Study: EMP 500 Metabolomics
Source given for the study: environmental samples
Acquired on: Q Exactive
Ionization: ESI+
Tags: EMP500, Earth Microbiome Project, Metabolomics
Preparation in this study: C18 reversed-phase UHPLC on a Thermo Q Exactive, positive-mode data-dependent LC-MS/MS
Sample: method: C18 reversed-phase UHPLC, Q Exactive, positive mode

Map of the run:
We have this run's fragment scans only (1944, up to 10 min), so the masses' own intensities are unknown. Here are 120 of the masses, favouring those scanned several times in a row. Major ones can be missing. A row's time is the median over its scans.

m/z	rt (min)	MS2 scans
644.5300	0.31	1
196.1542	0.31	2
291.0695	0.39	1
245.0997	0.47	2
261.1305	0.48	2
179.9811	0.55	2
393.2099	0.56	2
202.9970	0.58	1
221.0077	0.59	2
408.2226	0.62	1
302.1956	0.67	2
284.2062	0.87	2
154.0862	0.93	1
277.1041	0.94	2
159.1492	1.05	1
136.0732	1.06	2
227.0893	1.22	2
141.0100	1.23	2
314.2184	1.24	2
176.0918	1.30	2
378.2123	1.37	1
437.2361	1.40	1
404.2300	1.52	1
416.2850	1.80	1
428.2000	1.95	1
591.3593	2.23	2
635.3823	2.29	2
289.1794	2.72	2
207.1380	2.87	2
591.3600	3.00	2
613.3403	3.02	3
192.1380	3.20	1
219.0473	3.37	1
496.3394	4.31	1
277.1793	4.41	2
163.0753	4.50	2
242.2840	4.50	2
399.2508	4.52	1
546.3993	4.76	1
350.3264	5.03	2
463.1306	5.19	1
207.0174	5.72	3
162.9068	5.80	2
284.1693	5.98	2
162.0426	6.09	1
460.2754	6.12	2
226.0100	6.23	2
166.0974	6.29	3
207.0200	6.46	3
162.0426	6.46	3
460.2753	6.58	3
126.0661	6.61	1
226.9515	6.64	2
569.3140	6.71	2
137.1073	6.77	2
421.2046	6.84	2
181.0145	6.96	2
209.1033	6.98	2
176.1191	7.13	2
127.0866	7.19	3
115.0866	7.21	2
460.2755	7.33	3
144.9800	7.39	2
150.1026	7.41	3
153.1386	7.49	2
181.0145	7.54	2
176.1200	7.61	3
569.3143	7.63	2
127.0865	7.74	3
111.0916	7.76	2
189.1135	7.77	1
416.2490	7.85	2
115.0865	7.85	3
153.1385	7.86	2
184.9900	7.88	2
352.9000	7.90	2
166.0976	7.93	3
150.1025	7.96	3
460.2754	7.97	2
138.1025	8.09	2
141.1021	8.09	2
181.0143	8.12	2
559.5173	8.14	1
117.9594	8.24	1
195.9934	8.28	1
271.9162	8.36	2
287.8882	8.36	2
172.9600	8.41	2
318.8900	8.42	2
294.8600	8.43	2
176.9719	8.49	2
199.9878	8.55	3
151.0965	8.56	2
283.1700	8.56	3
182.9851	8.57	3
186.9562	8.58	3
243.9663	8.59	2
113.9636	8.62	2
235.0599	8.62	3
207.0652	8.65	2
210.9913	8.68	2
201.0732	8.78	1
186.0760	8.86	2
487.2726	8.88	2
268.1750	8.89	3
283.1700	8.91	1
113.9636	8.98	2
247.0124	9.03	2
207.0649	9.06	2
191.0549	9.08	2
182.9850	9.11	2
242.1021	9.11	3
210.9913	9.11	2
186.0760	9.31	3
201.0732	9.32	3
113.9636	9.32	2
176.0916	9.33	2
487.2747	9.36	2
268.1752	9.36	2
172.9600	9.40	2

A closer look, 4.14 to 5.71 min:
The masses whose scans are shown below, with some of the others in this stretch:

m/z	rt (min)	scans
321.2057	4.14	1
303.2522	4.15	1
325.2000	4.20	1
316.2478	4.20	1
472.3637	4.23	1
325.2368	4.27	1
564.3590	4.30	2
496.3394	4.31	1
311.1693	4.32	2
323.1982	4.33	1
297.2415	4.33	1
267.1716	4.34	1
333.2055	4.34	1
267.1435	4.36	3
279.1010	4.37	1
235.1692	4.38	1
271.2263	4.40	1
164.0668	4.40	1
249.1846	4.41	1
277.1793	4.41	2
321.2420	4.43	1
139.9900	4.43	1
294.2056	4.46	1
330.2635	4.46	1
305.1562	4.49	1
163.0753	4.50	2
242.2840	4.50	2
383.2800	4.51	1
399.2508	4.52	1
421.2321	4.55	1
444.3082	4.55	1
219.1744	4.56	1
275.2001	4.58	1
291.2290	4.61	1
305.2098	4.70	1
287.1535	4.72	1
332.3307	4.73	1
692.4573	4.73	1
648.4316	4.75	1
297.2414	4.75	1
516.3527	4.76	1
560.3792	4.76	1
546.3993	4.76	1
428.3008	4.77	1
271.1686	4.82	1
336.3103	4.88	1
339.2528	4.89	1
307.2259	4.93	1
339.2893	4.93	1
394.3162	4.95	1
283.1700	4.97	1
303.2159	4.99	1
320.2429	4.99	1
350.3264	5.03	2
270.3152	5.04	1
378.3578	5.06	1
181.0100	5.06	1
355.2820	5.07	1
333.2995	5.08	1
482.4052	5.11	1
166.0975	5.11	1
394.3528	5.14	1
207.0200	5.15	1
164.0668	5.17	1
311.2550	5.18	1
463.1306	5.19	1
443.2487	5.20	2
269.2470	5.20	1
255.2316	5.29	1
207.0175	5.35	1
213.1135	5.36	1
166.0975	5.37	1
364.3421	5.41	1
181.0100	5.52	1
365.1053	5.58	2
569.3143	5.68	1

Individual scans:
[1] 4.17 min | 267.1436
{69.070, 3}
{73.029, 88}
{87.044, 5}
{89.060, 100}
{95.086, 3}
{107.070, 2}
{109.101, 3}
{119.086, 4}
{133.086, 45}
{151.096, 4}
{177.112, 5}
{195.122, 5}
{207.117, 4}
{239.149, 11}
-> C11H23O7+; most likely C11H22O7 as [M+H]+. No structure assigned. Likely class: Carboxylic acids and derivatives.
Chance of each structure for C11H22O7 [M+H]+: O=COCCOCCOCCOCCOCCO (in silico), p=22%; something else, p=78%
Fragment ions: 73.029 = C3H5O2+ (C8H18O5 lost); 87.044 = C4H7O2+ (C7H16O5 lost); 89.060 = C4H9O2+ (C7H14O5 lost); 151.096 = C6H15O4+ (C5H8O3 lost); 177.112 = C8H17O4+ (C3H6O3 lost); 195.122 = C8H19O5+ (C3H4O2 lost); 239.149 = C10H23O6+ (CO lost)

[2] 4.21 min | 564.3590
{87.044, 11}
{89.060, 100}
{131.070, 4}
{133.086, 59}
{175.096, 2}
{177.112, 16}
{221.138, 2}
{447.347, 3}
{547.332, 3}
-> [M+NH4]+ of dodecaethylene glycol (C24H50O13); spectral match. OCCOCCOCCOCCOCCOCCOCCOCCOCCOCCOCCOCCO Isomers are not excluded.
Fragment ions: 87.044 = C4H7O2+; 89.060 = C4H9O2+ (piece *CCOCCO); 131.070 = C6H11O3+; 175.096 = C8H15O4+; 177.112 = C8H17O4+ (piece *CCOCCOCCOCCO); 221.138 = C10H21O5+ (piece *CCOCCOCCOCCOCCO); 547.332 = C24H51O13+ (NH3 lost)

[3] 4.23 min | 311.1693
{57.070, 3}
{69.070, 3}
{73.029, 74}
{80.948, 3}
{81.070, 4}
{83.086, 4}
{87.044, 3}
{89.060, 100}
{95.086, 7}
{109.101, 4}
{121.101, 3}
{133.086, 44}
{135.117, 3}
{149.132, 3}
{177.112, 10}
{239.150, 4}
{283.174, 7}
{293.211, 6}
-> C13H27O8+; most likely C13H26O8 as [M+H]+. No structure assigned. Likely class: Carboxylic acids and derivatives.
Chance of each structure for C13H26O8 [M+H]+: O=COCCOCCOCCOCCOCCOCCO, p=57%; O=C(O)CCOCCOCCOCCOCCOCCO, p=3%; something else, p=40%
Fragment ions: 73.029 = C3H5O2+; 89.060 = C4H9O2+; 95.086 = C7H11+; 109.101 = C8H13+; 177.112 = C8H17O4+ (C5H10O4 lost); 283.174 = C12H27O7+ (CO lost)

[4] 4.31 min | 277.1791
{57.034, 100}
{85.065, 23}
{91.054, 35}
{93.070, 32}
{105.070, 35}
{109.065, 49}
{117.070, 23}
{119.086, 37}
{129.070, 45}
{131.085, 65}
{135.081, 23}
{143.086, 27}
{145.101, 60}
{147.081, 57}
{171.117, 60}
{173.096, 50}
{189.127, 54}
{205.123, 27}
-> Ion formula probably C17H25O3+.
Fragment ions: 57.034 = C3H5O+; 85.065 = C5H9O+ (C12H16O2 lost); 91.054 = C7H7+ (C10H18O3 lost); 93.070 = C7H9+ (C10H16O3 lost); 105.070 = C8H9+ (C9H16O3 lost); 109.065 = C7H9O+ (C10H16O2 lost); 117.070 = C9H9+ (C8H16O3 lost); 119.086 = C9H11+ (C8H14O3 lost); 129.070 = C10H9+ (C7H16O3 lost); 131.085 = C10H11+ (C7H14O3 lost); 135.081 = C9H11O+ (C8H14O2 lost); 143.086 = C11H11+ (C6H14O3 lost); 145.101 = C11H13+ (C6H12O3 lost); 147.081 = C10H11O+ (C7H14O2 lost); 171.117 = C13H15+ (C4H10O3 lost); 173.096 = C12H13O+ (C5H12O2 lost); 189.127 = C13H17O+ (C4H8O2 lost); 205.123 = C13H17O2+ (C4H8O lost)

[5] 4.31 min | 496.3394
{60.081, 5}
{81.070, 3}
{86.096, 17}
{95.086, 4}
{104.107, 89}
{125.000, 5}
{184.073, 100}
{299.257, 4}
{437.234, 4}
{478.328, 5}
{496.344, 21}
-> Level 3: LPC 16:0 | C24H50NO7P | [M+H]+. The spectrum gives chain length, not branching or attachment site.
Fragment ions: 60.081 = C3H10N+; 86.096 = C5H12N+; 95.086 = C7H11+; 104.107 = C5H14NO+; 125.000 = C2H6O4P+; 184.073 = C5H15NO4P+; 478.328 = C24H49NO6P+ (H2O lost); 496.344 = precursor

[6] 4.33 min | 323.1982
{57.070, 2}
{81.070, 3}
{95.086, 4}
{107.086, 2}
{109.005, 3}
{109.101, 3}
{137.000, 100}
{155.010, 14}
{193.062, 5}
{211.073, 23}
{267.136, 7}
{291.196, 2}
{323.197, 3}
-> Likely butyl 3-dibutoxyphosphorylpropanoate, CCCCOC(=O)CCP(=O)(OCCCC)OCCCC (C15H31O5P, [M+H]+).
Chance of each structure for C15H31O5P [M+H]+: butyl 3-dibutoxyphosphorylpropanoate, CCCCOC(=O)CCP(=O)(OCCCC)OCCCC, p=72%; something else, p=28%
Fragment ions: 137.000 = C3H6O4P+ (C12H26O lost); 155.010 = C3H8O5P+ (C12H24 lost); 193.062 = C7H14O4P+ (C8H18O lost); 211.073 = C7H16O5P+ (C8H16 lost); 267.136 = C11H24O5P+ (C4H8 lost); 323.197 = precursor

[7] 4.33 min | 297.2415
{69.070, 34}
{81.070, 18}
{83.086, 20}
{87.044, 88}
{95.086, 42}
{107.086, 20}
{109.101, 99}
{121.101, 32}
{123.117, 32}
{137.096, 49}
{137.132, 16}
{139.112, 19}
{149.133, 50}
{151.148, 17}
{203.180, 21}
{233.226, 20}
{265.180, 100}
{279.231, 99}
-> Ion formula C18H33O3+; adduct and structure open.
Fragment ions: 69.070 = C5H9+; 81.070 = C6H9+; 83.086 = C6H11+; 87.044 = C4H7O2+; 95.086 = C7H11+; 107.086 = C8H11+ (C10H22O3 lost); 109.101 = C8H13+ (C10H20O3 lost); 121.101 = C9H13+ (C9H20O3 lost); 123.117 = C9H15+ (C9H18O3 lost); 137.096 = C9H13O+ (C9H20O2 lost); 137.132 = C10H17+ (C8H16O3 lost); 139.112 = C9H15O+ (C9H18O2 lost); 149.133 = C11H17+ (C7H16O3 lost); 151.148 = C11H19+ (C7H14O3 lost); 203.180 = C15H23+; 233.226 = C17H29+ (CH2O2 + H2O lost); 279.231 = C18H31O2+ (H2O lost)

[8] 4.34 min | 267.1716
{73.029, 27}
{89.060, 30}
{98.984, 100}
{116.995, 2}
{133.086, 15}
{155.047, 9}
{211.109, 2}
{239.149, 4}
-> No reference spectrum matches. Candidate ion formulas, none certain: C12H28O4P+, score 0.72. Top candidate: [M+H]+ of C12H27O4P. Assuming C12H28O4P+: assigned ions: 155.047 C4H12O4P+, 98.984 H4O4P+.

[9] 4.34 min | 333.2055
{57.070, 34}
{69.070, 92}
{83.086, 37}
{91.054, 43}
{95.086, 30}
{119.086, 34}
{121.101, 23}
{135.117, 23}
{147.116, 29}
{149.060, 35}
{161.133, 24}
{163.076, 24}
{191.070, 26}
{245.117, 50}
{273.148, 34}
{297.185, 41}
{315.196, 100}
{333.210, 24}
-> Ion formula C20H29O4+; adduct and structure open.
Fragment ions: 57.070 = C4H9+; 69.070 = C5H9+; 83.086 = C6H11+; 91.054 = C7H7+; 95.086 = C7H11+; 119.086 = C9H11+; 121.101 = C9H13+; 135.117 = C10H15+ (C10H14O4 lost); 147.116 = C11H15+ (C9H14O4 lost); 149.060 = C9H9O2+ (C11H20O2 lost); 161.133 = C12H17+ (C8H12O4 lost); 163.076 = C10H11O2+ (C10H18O2 lost); 191.070 = C11H11O3+ (C9H18O lost); 245.117 = C15H17O3+ (C5H12O lost); 273.148 = C17H21O3+ (C3H8O lost); 297.185 = C20H25O2+ (2 H2O lost); 315.196 = C20H27O3+ (H2O lost); 333.210 = precursor

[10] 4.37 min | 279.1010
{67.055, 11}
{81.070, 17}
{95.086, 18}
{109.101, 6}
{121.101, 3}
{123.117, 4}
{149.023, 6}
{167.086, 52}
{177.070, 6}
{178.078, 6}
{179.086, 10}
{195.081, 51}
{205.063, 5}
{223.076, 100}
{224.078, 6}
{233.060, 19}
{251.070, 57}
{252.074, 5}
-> C18H15O3+; most likely C18H14O3 as [M+H]+. No structure assigned.
Chance of each structure for C18H14O3 [M+H]+: 2-ethoxy-3-phenylnaphthalene-1,4-dione, CCOC1=C(c2ccccc2)C(=O)c2ccccc2C1=O, p=34%; 2-ethoxy-6-phenylnaphthalene-1,4-dione, CCOC1=CC(=O)c2cc(-c3ccccc3)ccc2C1=O, p=12%; 2-(4-ethoxyphenyl)naphthalene-1,4-dione, CCOc1ccc(C2=CC(=O)c3ccccc3C2=O)cc1, p=5%; 2-ethoxy-5-phenylnaphthalene-1,4-dione, CCOC1=CC(=O)c2c(cccc2-c2ccccc2)C1=O, p=3%; something else, p=46%
Fragment ions: 67.055 = C5H7+; 81.070 = C6H9+ (C12H6O3 lost); 149.023 = C8H5O3+ (C10H10 lost); 167.086 = C13H11+ (C5H4O3 lost); 177.070 = C14H9+ (C4H6O3 lost); 179.086 = C14H11+ (C4H4O3 lost); 195.081 = C14H11O+ (C4H4O2 lost); 223.076 = C15H11O2+ (C3H4O lost); 233.060 = C16H9O2+ (C2H6O lost); 251.070 = C16H11O3+ (C2H4 lost)

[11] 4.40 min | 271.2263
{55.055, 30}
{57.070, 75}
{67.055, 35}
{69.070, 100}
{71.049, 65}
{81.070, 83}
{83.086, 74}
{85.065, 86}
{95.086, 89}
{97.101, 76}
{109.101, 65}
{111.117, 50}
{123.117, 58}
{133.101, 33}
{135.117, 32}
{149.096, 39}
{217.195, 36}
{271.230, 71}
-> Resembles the [M+H]+ spectrum of FA 16:1 (m/z 255.2319); the precursor differs by +O. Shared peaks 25, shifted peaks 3. Formula C16H30O3, [M+H]+. The formula is firmer than the structure.
Fragment ions: 55.055 = C4H7+; 57.070 = C4H9+; 67.055 = C5H7+; 69.070 = C5H9+; 71.049 = C4H7O+; 81.070 = C6H9+ (C10H22O3 lost); 83.086 = C6H11+ (C10H20O3 lost); 85.065 = C5H9O+ (C11H22O2 lost); 95.086 = C7H11+ (C9H20O3 lost); 97.101 = C7H13+ (C9H18O3 lost); 109.101 = C8H13+ (C8H18O3 lost); 111.117 = C8H15+ (C8H16O3 lost); 123.117 = C9H15+ (C7H16O3 lost); 135.117 = C10H15+

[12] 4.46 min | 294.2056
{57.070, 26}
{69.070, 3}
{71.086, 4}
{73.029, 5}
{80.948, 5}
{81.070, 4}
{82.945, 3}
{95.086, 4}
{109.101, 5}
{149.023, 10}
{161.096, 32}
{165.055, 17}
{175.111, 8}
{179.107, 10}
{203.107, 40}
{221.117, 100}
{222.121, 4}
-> Ion formula C17H28NO3+; adduct and structure open.
Fragment ions: 57.070 = C4H9+; 73.029 = C3H5O2+; 95.086 = C7H11+ (C10H17NO3 lost); 109.101 = C8H13+ (C9H15NO3 lost); 149.023 = C8H5O3+; 161.096 = C11H13O+ (C6H15NO2 lost); 165.055 = C9H9O3+ (C8H19N lost); 175.111 = C12H15O+ (C5H13NO2 lost); 179.107 = C11H15O2+ (C6H13NO lost); 221.117 = C13H17O3+ (C4H11N lost)

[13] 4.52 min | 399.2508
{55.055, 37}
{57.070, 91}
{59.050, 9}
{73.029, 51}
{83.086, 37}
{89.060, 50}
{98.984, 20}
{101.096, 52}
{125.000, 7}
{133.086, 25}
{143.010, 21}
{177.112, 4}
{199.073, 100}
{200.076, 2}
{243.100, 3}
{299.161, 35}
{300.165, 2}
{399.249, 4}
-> Tri(butoxyethyl)phosphate, CCCCOCCOP(=O)(OCCOCCCC)OCCOCCCC; C18H39O7P, [M+H]+. No standard was run. Likely class: Organic phosphoric acids and derivatives.
Chance of each structure for C18H39O7P [M+H]+: Tri(butoxyethyl)phosphate, CCCCOCCOP(=O)(OCCOCCCC)OCCOCCCC, p=94%; something else, p=6%
Fragment ions: 55.055 = C4H7+; 57.070 = C4H9+ (piece *CCCC); 59.050 = C3H7O+; 73.029 = C3H5O2+; 83.086 = C6H11+; 89.060 = C4H9O2+; 98.984 = H4O4P+; 101.096 = C6H13O+ (piece *CCOCCCC); 125.000 = C2H6O4P+; 143.010 = C2H8O5P+; 177.112 = C8H17O4+; 199.073 = C6H16O5P+; 299.161 = C12H28O6P+ (piece *OP(=O)(OCCOCCCC)OCCOCCCC); 399.249 = precursor

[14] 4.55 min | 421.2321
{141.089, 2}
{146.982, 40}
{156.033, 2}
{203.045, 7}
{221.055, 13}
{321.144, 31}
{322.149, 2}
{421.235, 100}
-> Comes out with scan 13, and together they fit one molecule, C18H39O7P, as [M+H]+ there and [M+Na]+ here. That would make the ion C18H39NaO7P+.
Chance of each structure for C18H39O7P [M+Na]+: Tri(butoxyethyl)phosphate, CCCCOCCOP(=O)(OCCOCCCC)OCCOCCCC, p=17%; something else, p=83%
Fragment ions: 141.089 = C6H14NaO2+; 146.982 = C2H5NaO4P+; 203.045 = C6H13NaO4P+; 221.055 = C6H15NaO5P+; 321.144 = C12H27NaO6P+ (C6H12O lost); 421.235 = precursor

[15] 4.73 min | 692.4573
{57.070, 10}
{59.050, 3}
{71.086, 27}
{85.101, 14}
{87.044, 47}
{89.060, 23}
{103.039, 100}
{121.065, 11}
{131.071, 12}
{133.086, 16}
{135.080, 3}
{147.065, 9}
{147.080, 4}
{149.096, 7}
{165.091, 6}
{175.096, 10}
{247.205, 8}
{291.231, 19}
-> [M+NH4]+ of C35H62O12; a weak lead is CCCCCCCCCc1ccc(OCCOCCOCCOCCOCCOCCOCCOCCOCCOCC(=O)O)cc1 or something close to it.
Chance of each structure for C35H62O12 [M+NH4]+: CCCCCCCCCc1ccc(OCCOCCOCCOCCOCCOCCOCCOCCOCCOCC(=O)O)cc1, p=42%; CCC(C)CCC(CC)c1ccc(OCCOCCOCCOCCOCCOCCOCCOCCOCCOCC(=O)O)cc1, p=6%; something else, p=52%
Fragment ions: 57.070 = C4H9+; 71.086 = C5H11+; 85.101 = C6H13+; 87.044 = C4H7O2+; 89.060 = C4H9O2+; 103.039 = C4H7O3+; 121.065 = C8H9O+; 131.071 = C6H11O3+; 147.065 = C6H11O4+; 149.096 = C10H13O+; 165.091 = C10H13O2+; 175.096 = C8H15O4+; 247.205 = C17H27O+; 291.231 = C19H31O2+

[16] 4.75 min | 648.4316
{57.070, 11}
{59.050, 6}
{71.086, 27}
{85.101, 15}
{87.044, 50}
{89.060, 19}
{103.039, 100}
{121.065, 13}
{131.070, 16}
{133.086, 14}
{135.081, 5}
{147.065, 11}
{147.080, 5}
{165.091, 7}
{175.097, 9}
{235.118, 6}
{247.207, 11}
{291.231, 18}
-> Level 3: related to the [M+NH4]+ ion of Nonoxynol-9, CCCCCCCCCc1ccc(OCCOCCOCCOCCOCCOCCOCCOCCOCCO)cc1, with +O -H2 (+13.9793 Da). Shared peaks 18, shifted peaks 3. Ion C33H62NO11+, neutral C33H58O11. The link is tentative.
Fragment ions: 57.070 = C4H9+; 71.086 = C5H11+; 85.101 = C6H13+; 87.044 = C4H7O2+; 89.060 = C4H9O2+; 103.039 = C4H7O3+; 121.065 = C8H9O+; 131.070 = C6H11O3+; 135.081 = C9H11O+; 147.065 = C6H11O4+; 147.080 = C10H11O+; 165.091 = C10H13O2+; 175.097 = C8H15O4+; 235.118 = C10H19O6+; 291.231 = C19H31O2+

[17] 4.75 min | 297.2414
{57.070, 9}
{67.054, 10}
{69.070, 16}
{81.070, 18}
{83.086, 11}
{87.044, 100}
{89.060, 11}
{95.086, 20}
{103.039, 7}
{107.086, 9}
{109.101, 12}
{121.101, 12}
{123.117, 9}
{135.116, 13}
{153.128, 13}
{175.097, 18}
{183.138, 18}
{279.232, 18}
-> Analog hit: FA 18:1 | [M+H-H2O]+ | delta +31.9898 | +O2. 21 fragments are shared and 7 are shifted. That gives C18H33O3+. The link is tentative.
Fragment ions: 57.070 = C4H9+; 67.054 = C5H7+; 69.070 = C5H9+; 81.070 = C6H9+; 83.086 = C6H11+; 87.044 = C4H7O2+; 95.086 = C7H11+; 103.039 = C4H7O3+ (C14H26 lost); 107.086 = C8H11+ (C10H22O3 lost); 109.101 = C8H13+ (C10H20O3 lost); 121.101 = C9H13+ (C9H20O3 lost); 123.117 = C9H15+ (C9H18O3 lost); 135.116 = C10H15+ (C8H18O3 lost); 153.128 = C10H17O+ (C8H16O2 lost); 183.138 = C11H19O2+ (C7H14O lost); 279.232 = C18H31O2+ (H2O lost)

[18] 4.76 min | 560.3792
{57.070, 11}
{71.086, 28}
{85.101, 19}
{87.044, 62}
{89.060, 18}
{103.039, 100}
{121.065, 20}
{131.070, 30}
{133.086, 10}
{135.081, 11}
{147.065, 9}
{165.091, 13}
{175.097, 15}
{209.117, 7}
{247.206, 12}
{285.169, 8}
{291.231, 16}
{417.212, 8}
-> [M+NH4]+ of C29H50O9; a weak lead is CCCCCCCCCc1ccc(OCCOCCOCCOCCOCCOCCOCC(=O)O)cc1 or something close to it.
Chance of each structure for C29H50O9 [M+NH4]+: CCCCCCCCCc1ccc(OCCOCCOCCOCCOCCOCCOCC(=O)O)cc1, p=36%; CCC(C)CCC(CC)c1ccc(OCCOCCOCCOCCOCCOCCOCC(=O)O)cc1, p=8%; something else, p=56%
Fragment ions: 57.070 = C4H9+; 71.086 = C5H11+; 85.101 = C6H13+; 87.044 = C4H7O2+; 89.060 = C4H9O2+; 103.039 = C4H7O3+; 121.065 = C8H9O+; 131.070 = C6H11O3+; 135.081 = C9H11O+; 147.065 = C6H11O4+; 165.091 = C10H13O2+; 175.097 = C8H15O4+; 209.117 = C12H17O3+; 247.206 = C17H27O+; 291.231 = C19H31O2+; 417.212 = C20H33O9+ (C9H21N lost)

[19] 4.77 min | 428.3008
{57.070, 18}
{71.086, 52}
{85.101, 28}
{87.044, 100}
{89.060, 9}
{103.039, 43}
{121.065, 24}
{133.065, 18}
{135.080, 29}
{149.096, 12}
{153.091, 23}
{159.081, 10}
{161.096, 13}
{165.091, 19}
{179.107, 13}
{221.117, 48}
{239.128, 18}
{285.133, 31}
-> Ion formula C23H42NO6+; adduct and structure open.
Fragment ions: 57.070 = C4H9+; 71.086 = C5H11+; 85.101 = C6H13+; 87.044 = C4H7O2+; 103.039 = C4H7O3+; 121.065 = C8H9O+; 133.065 = C9H9O+; 135.080 = C9H11O+; 149.096 = C10H13O+; 153.091 = C9H13O2+; 159.081 = C11H11O+; 161.096 = C11H13O+; 165.091 = C10H13O2+; 179.107 = C11H15O2+; 221.117 = C13H17O3+; 239.128 = C13H19O4+ (C10H23NO2 lost); 285.133 = C14H21O6+ (C9H21N lost)

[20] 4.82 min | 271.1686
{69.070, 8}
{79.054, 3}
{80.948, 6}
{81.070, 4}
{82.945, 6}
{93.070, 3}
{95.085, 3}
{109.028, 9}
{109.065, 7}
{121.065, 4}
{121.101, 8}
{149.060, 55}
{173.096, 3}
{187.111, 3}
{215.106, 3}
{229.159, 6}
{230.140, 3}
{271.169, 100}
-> Ion formula probably C18H23O2+.
Fragment ions: 69.070 = C5H9+; 79.054 = C6H7+ (C12H16O2 lost); 81.070 = C6H9+ (C12H14O2 lost); 93.070 = C7H9+ (C11H14O2 lost); 95.085 = C7H11+ (C11H12O2 lost); 109.028 = C6H5O2+ (C12H18 lost); 109.065 = C7H9O+ (C11H14O lost); 121.065 = C8H9O+ (C10H14O lost); 121.101 = C9H13+ (C9H10O2 lost); 149.060 = C9H9O2+ (C9H14 lost); 173.096 = C12H13O+ (C6H10O lost); 187.111 = C13H15O+ (C5H8O lost); 215.106 = C14H15O2+ (C4H8 lost); 229.159 = C16H21O+ (C2H2O lost); 271.169 = precursor

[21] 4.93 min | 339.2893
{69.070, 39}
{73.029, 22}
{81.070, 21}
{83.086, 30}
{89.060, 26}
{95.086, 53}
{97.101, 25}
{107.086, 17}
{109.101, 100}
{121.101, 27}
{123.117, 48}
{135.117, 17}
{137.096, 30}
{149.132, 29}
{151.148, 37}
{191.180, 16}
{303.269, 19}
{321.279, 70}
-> Ion formula C21H39O3+; adduct and structure open.
Fragment ions: 69.070 = C5H9+; 73.029 = C3H5O2+; 81.070 = C6H9+; 83.086 = C6H11+; 95.086 = C7H11+; 97.101 = C7H13+; 107.086 = C8H11+; 109.101 = C8H13+; 121.101 = C9H13+; 123.117 = C9H15+; 135.117 = C10H15+; 137.096 = C9H13O+; 149.132 = C11H17+ (C10H22O3 lost); 151.148 = C11H19+ (C10H20O3 lost); 191.180 = C14H23+ (C7H16O3 lost); 303.269 = C21H35O+ (2 H2O lost); 321.279 = C21H37O2+ (H2O lost)

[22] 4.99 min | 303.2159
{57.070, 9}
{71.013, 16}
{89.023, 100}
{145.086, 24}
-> Tentatively dibutyl 2-butoxybutanedioate, CCCCOC(=O)CC(OCCCC)C(=O)OCCCC (C16H30O5, [M+H]+).
Chance of each structure for C16H30O5 [M+H]+: dibutyl 2-butoxybutanedioate, CCCCOC(=O)CC(OCCCC)C(=O)OCCCC, p=60%; bis(2-methylpropyl) 2-(2-methylpropoxy)butanedioate, CC(C)COC(=O)CC(OCC(C)C)C(=O)OCC(C)C, p=9%; something else, p=31%
Fragment ions: 57.070 = C4H9+; 71.013 = C3H3O2+; 89.023 = C3H5O3+; 145.086 = C7H13O3+ (C9H18O2 lost)

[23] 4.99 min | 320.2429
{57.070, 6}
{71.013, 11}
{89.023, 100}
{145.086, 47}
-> Appears at about the same time as scan 22, and together they fit one molecule, C16H30O5, as [M+H]+ there and [M+NH4]+ here. So this ion is probably C16H34NO5+.
Fragment ions: 57.070 = C4H9+; 71.013 = C3H3O2+; 89.023 = C3H5O3+; 145.086 = C7H13O3+ (C9H21NO2 lost)

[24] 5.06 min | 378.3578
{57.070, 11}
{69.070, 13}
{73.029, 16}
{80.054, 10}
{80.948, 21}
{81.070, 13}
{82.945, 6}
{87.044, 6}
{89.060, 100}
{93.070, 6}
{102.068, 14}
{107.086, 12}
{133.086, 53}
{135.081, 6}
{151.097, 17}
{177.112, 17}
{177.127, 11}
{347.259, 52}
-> [M+NH4]+ of C21H44O4; a weak lead is 2-[2-(2-pentadecoxyethoxy)ethoxy]ethanol, CCCCCCCCCCCCCCCOCCOCCOCCO or something close to it.
Chance of each structure for C21H44O4 [M+NH4]+: 2-[2-(2-pentadecoxyethoxy)ethoxy]ethanol, CCCCCCCCCCCCCCCOCCOCCOCCO, p=39%; something else, p=61%
Fragment ions: 57.070 = C4H9+; 69.070 = C5H9+; 73.029 = C3H5O2+; 81.070 = C6H9+; 87.044 = C4H7O2+; 93.070 = C7H9+; 107.086 = C8H11+; 151.097 = C6H15O4+

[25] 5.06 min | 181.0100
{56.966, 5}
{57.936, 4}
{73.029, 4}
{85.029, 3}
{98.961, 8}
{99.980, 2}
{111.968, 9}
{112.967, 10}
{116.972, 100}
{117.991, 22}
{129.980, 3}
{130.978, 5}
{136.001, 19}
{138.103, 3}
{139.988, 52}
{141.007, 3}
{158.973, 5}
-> Likely inorganic or metal-containing ion.

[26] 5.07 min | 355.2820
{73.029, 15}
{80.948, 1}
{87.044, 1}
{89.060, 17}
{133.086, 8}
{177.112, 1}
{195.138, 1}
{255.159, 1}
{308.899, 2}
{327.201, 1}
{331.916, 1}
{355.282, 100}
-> C19H40NaO4+; most likely C19H40O4 as [M+Na]+. No structure assigned. Likely class: Organooxygen compounds. Another ion of the same compound would help confirm this.
Fragment ions: 73.029 = C3H5O2+; 355.282 = precursor

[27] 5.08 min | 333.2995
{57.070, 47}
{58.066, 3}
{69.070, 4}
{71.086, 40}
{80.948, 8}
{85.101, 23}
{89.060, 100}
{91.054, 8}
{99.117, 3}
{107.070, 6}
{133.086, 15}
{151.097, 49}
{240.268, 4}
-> Appears at about the same time as scan 26, and together they fit one molecule, C19H40O4, as [M+Na]+ there and [M+H]+ here. [M+H]+ of C19H40O4; a weak lead is 2-[2-(2-tridecoxyethoxy)ethoxy]ethanol, CCCCCCCCCCCCCOCCOCCOCCO or something close to it. Likely class: Organooxygen compounds.
Fragment ions: 57.070 = C4H9+; 71.086 = C5H11+; 85.101 = C6H13+; 91.054 = C7H7+; 107.070 = C4H11O3+; 151.097 = C6H15O4+ (C13H26 lost)

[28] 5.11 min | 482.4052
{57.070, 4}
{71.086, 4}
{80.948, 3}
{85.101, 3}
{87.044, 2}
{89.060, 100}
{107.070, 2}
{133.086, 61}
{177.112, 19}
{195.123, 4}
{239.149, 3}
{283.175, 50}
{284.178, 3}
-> C25H56NO7+; most likely C25H52O7 as [M+NH4]+. No structure assigned. Likely class: Organooxygen compounds.
Chance of each structure for C25H52O7 [M+NH4]+: CCCCCCCCCCCCCOCCOCCOCCOCCOCCOCCO, p=27%; CCCCCCCCCCCC(C)OCCOCCOCCOCCOCCOCCO (in silico), p=8%; something else, p=65%
Fragment ions: 195.123 = C8H19O5+; 283.175 = C12H27O7+ (C13H29N lost)

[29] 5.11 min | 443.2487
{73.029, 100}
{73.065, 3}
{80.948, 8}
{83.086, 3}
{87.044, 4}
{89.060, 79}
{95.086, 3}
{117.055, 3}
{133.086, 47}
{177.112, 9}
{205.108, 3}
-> C19H39O11+; most likely C19H38O11 as [M+H]+. No structure assigned.
Chance of each structure for C19H38O11 [M+H]+: O=COCCOCCOCCOCCOCCOCCOCCOCCOCCO (in silico), p=17%; O=C(O)CCOCCOCCOCCOCCOCCOCCOCCOCCO, p=5%; something else, p=78%
Fragment ions: 73.029 = C3H5O2+; 89.060 = C4H9O2+; 177.112 = C8H17O4+

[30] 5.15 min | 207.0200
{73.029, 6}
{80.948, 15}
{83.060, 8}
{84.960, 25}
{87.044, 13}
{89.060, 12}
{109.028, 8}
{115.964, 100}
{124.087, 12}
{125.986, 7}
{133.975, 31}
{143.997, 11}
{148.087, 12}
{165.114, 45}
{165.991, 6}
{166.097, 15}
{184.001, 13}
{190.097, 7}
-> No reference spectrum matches. No confident formula.

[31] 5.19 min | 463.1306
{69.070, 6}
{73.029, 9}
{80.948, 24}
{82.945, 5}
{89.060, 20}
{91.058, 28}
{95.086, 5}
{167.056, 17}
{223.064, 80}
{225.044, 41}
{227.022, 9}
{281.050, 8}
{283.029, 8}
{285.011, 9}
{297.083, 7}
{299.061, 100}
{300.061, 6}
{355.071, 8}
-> Likely siloxane background ion.

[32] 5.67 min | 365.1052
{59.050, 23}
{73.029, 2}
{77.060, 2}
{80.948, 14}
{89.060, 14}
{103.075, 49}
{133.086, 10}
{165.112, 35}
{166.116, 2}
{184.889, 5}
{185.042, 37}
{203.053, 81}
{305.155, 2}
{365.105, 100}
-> Ion formula probably C12H22NaO11+.
Fragment ions: 59.050 = C3H7O+; 89.060 = C4H9O2+; 103.075 = C5H11O2+; 165.112 = C7H17O4+ (C5H5NaO7 lost); 185.042 = C6H10NaO5+ (C6H12O6 lost); 203.053 = C6H12NaO6+ (C6H10O5 lost); 365.105 = precursor

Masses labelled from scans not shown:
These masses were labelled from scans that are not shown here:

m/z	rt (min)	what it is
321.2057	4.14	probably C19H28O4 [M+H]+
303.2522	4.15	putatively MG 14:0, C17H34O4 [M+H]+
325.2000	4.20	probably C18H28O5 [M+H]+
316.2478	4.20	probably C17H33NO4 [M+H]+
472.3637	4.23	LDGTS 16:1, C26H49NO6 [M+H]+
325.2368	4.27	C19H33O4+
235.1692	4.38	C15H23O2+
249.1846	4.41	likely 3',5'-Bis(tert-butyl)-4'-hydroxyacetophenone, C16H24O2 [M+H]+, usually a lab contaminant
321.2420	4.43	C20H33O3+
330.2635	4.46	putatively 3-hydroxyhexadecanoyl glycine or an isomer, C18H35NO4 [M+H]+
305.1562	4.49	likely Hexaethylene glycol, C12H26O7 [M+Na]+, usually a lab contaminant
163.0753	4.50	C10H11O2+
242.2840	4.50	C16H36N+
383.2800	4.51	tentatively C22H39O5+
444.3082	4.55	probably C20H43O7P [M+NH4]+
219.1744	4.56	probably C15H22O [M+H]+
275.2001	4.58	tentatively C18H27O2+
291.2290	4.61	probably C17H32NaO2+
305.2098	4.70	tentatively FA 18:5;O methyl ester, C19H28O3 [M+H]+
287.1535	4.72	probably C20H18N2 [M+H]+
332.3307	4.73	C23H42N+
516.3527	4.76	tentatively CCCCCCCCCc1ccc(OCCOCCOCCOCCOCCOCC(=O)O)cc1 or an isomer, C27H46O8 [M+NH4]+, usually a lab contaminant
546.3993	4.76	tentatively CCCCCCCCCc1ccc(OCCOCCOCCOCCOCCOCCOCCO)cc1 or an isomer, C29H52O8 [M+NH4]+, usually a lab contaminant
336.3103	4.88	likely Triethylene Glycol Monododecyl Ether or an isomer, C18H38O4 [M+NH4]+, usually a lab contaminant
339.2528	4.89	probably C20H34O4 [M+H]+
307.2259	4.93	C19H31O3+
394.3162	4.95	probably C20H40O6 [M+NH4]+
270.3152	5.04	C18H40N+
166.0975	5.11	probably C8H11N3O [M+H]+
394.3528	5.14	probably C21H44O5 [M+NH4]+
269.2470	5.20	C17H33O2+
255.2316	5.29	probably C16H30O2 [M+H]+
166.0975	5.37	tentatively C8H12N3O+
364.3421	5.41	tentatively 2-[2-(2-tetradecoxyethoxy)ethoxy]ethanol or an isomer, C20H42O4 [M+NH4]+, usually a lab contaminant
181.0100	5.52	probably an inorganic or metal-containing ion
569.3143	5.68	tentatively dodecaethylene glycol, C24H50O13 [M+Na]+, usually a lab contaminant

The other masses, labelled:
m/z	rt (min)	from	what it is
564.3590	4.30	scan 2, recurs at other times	putatively dodecaethylene glycol, C24H50O13 [M+NH4]+, usually a lab contaminant (perhaps background, or a peak's tail)
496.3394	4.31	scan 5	LPC 16:0, C24H50NO7P [M+H]+
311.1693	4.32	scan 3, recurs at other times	probably C13H26O8 [M+H]+ (perhaps background, or a peak's tail)
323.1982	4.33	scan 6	likely butyl 3-dibutoxyphosphorylpropanoate, C15H31O5P [M+H]+, usually a lab contaminant
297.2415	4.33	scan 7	C18H33O3+
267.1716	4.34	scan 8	unassigned
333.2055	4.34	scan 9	C20H29O4+
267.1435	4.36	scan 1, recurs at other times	probably C11H22O7 [M+H]+ (perhaps background, or a peak's tail)
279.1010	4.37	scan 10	probably C18H14O3 [M+H]+
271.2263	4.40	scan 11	probably C16H30O3 [M+H]+
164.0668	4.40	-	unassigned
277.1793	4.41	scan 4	tentatively C17H25O3+
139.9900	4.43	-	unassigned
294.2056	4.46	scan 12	C17H28NO3+
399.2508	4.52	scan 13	Tri(butoxyethyl)phosphate, C18H39O7P [M+H]+, usually a lab contaminant
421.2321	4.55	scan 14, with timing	probably [M+Na]+ of the molecule that gives 399.2508 (Tri(butoxyethyl)phosphate), usually a lab contaminant
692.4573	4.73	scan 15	tentatively CCCCCCCCCc1ccc(OCCOCCOCCOCCOCCOCCOCCOCCOCCOCC(=O)O)cc1 or an isomer, C35H62O12 [M+NH4]+, usually a lab contaminant
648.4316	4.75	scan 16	probably C33H58O11 [M+NH4]+, in a PEG-type series, so probably a contaminant
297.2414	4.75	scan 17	C18H33O3+
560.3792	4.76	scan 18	tentatively CCCCCCCCCc1ccc(OCCOCCOCCOCCOCCOCCOCC(=O)O)cc1 or an isomer, C29H50O9 [M+NH4]+, usually a lab contaminant
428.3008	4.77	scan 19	C23H42NO6+
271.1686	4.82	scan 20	tentatively C18H23O2+
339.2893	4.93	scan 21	C21H39O3+
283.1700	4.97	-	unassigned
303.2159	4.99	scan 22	tentatively dibutyl 2-butoxybutanedioate, C16H30O5 [M+H]+, usually a lab contaminant
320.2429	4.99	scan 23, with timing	probably [M+NH4]+ of the molecule that gives 303.2159 (tentatively dibutyl 2-butoxybutanedioate), usually a lab contaminant
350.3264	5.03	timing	probably [M+NH4]+ of the molecule that gives 333.2995 (tentatively 2-[2-(2-tridecoxyethoxy)ethoxy]ethanol or an isomer), usually a lab contaminant
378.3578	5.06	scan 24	tentatively 2-[2-(2-pentadecoxyethoxy)ethoxy]ethanol or an isomer, C21H44O4 [M+NH4]+, usually a lab contaminant
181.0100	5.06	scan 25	probably an inorganic or metal-containing ion
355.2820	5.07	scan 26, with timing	probably [M+Na]+ of the molecule that gives 333.2995 (tentatively 2-[2-(2-tridecoxyethoxy)ethoxy]ethanol or an isomer), usually a lab contaminant
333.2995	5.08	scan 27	tentatively 2-[2-(2-tridecoxyethoxy)ethoxy]ethanol or an isomer, C19H40O4 [M+H]+, usually a lab contaminant
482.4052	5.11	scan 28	probably C25H52O7 [M+NH4]+
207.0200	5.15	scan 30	unassigned
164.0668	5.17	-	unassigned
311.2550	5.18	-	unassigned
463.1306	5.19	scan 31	probably a siloxane background ion
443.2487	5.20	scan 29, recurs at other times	probably C19H38O11 [M+H]+ (perhaps background, or a peak's tail)
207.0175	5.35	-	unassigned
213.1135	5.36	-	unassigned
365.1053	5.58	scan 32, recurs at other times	tentatively C12H22NaO11+ (perhaps background, or a peak's tail)

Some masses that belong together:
- At 4.52 min, 2 masses probably come from one molecule, Tri(butoxyethyl)phosphate (C18H39O7P), usually a lab contaminant: 399.2508 [M+H]+ and 421.2321 [M+Na]+.
- At 4.99 min, 2 masses probably come from one molecule, tentatively dibutyl 2-butoxybutanedioate (C16H30O5), usually a lab contaminant: 303.2159 [M+H]+ and 320.2429 [M+NH4]+.
- At 5.08 min, 3 masses probably come from one molecule, tentatively 2-[2-(2-tridecoxyethoxy)ethoxy]ethanol or an isomer (C19H40O4), usually a lab contaminant: 333.2995 [M+H]+, 355.2820 [M+Na]+ and 350.3264 [M+NH4]+.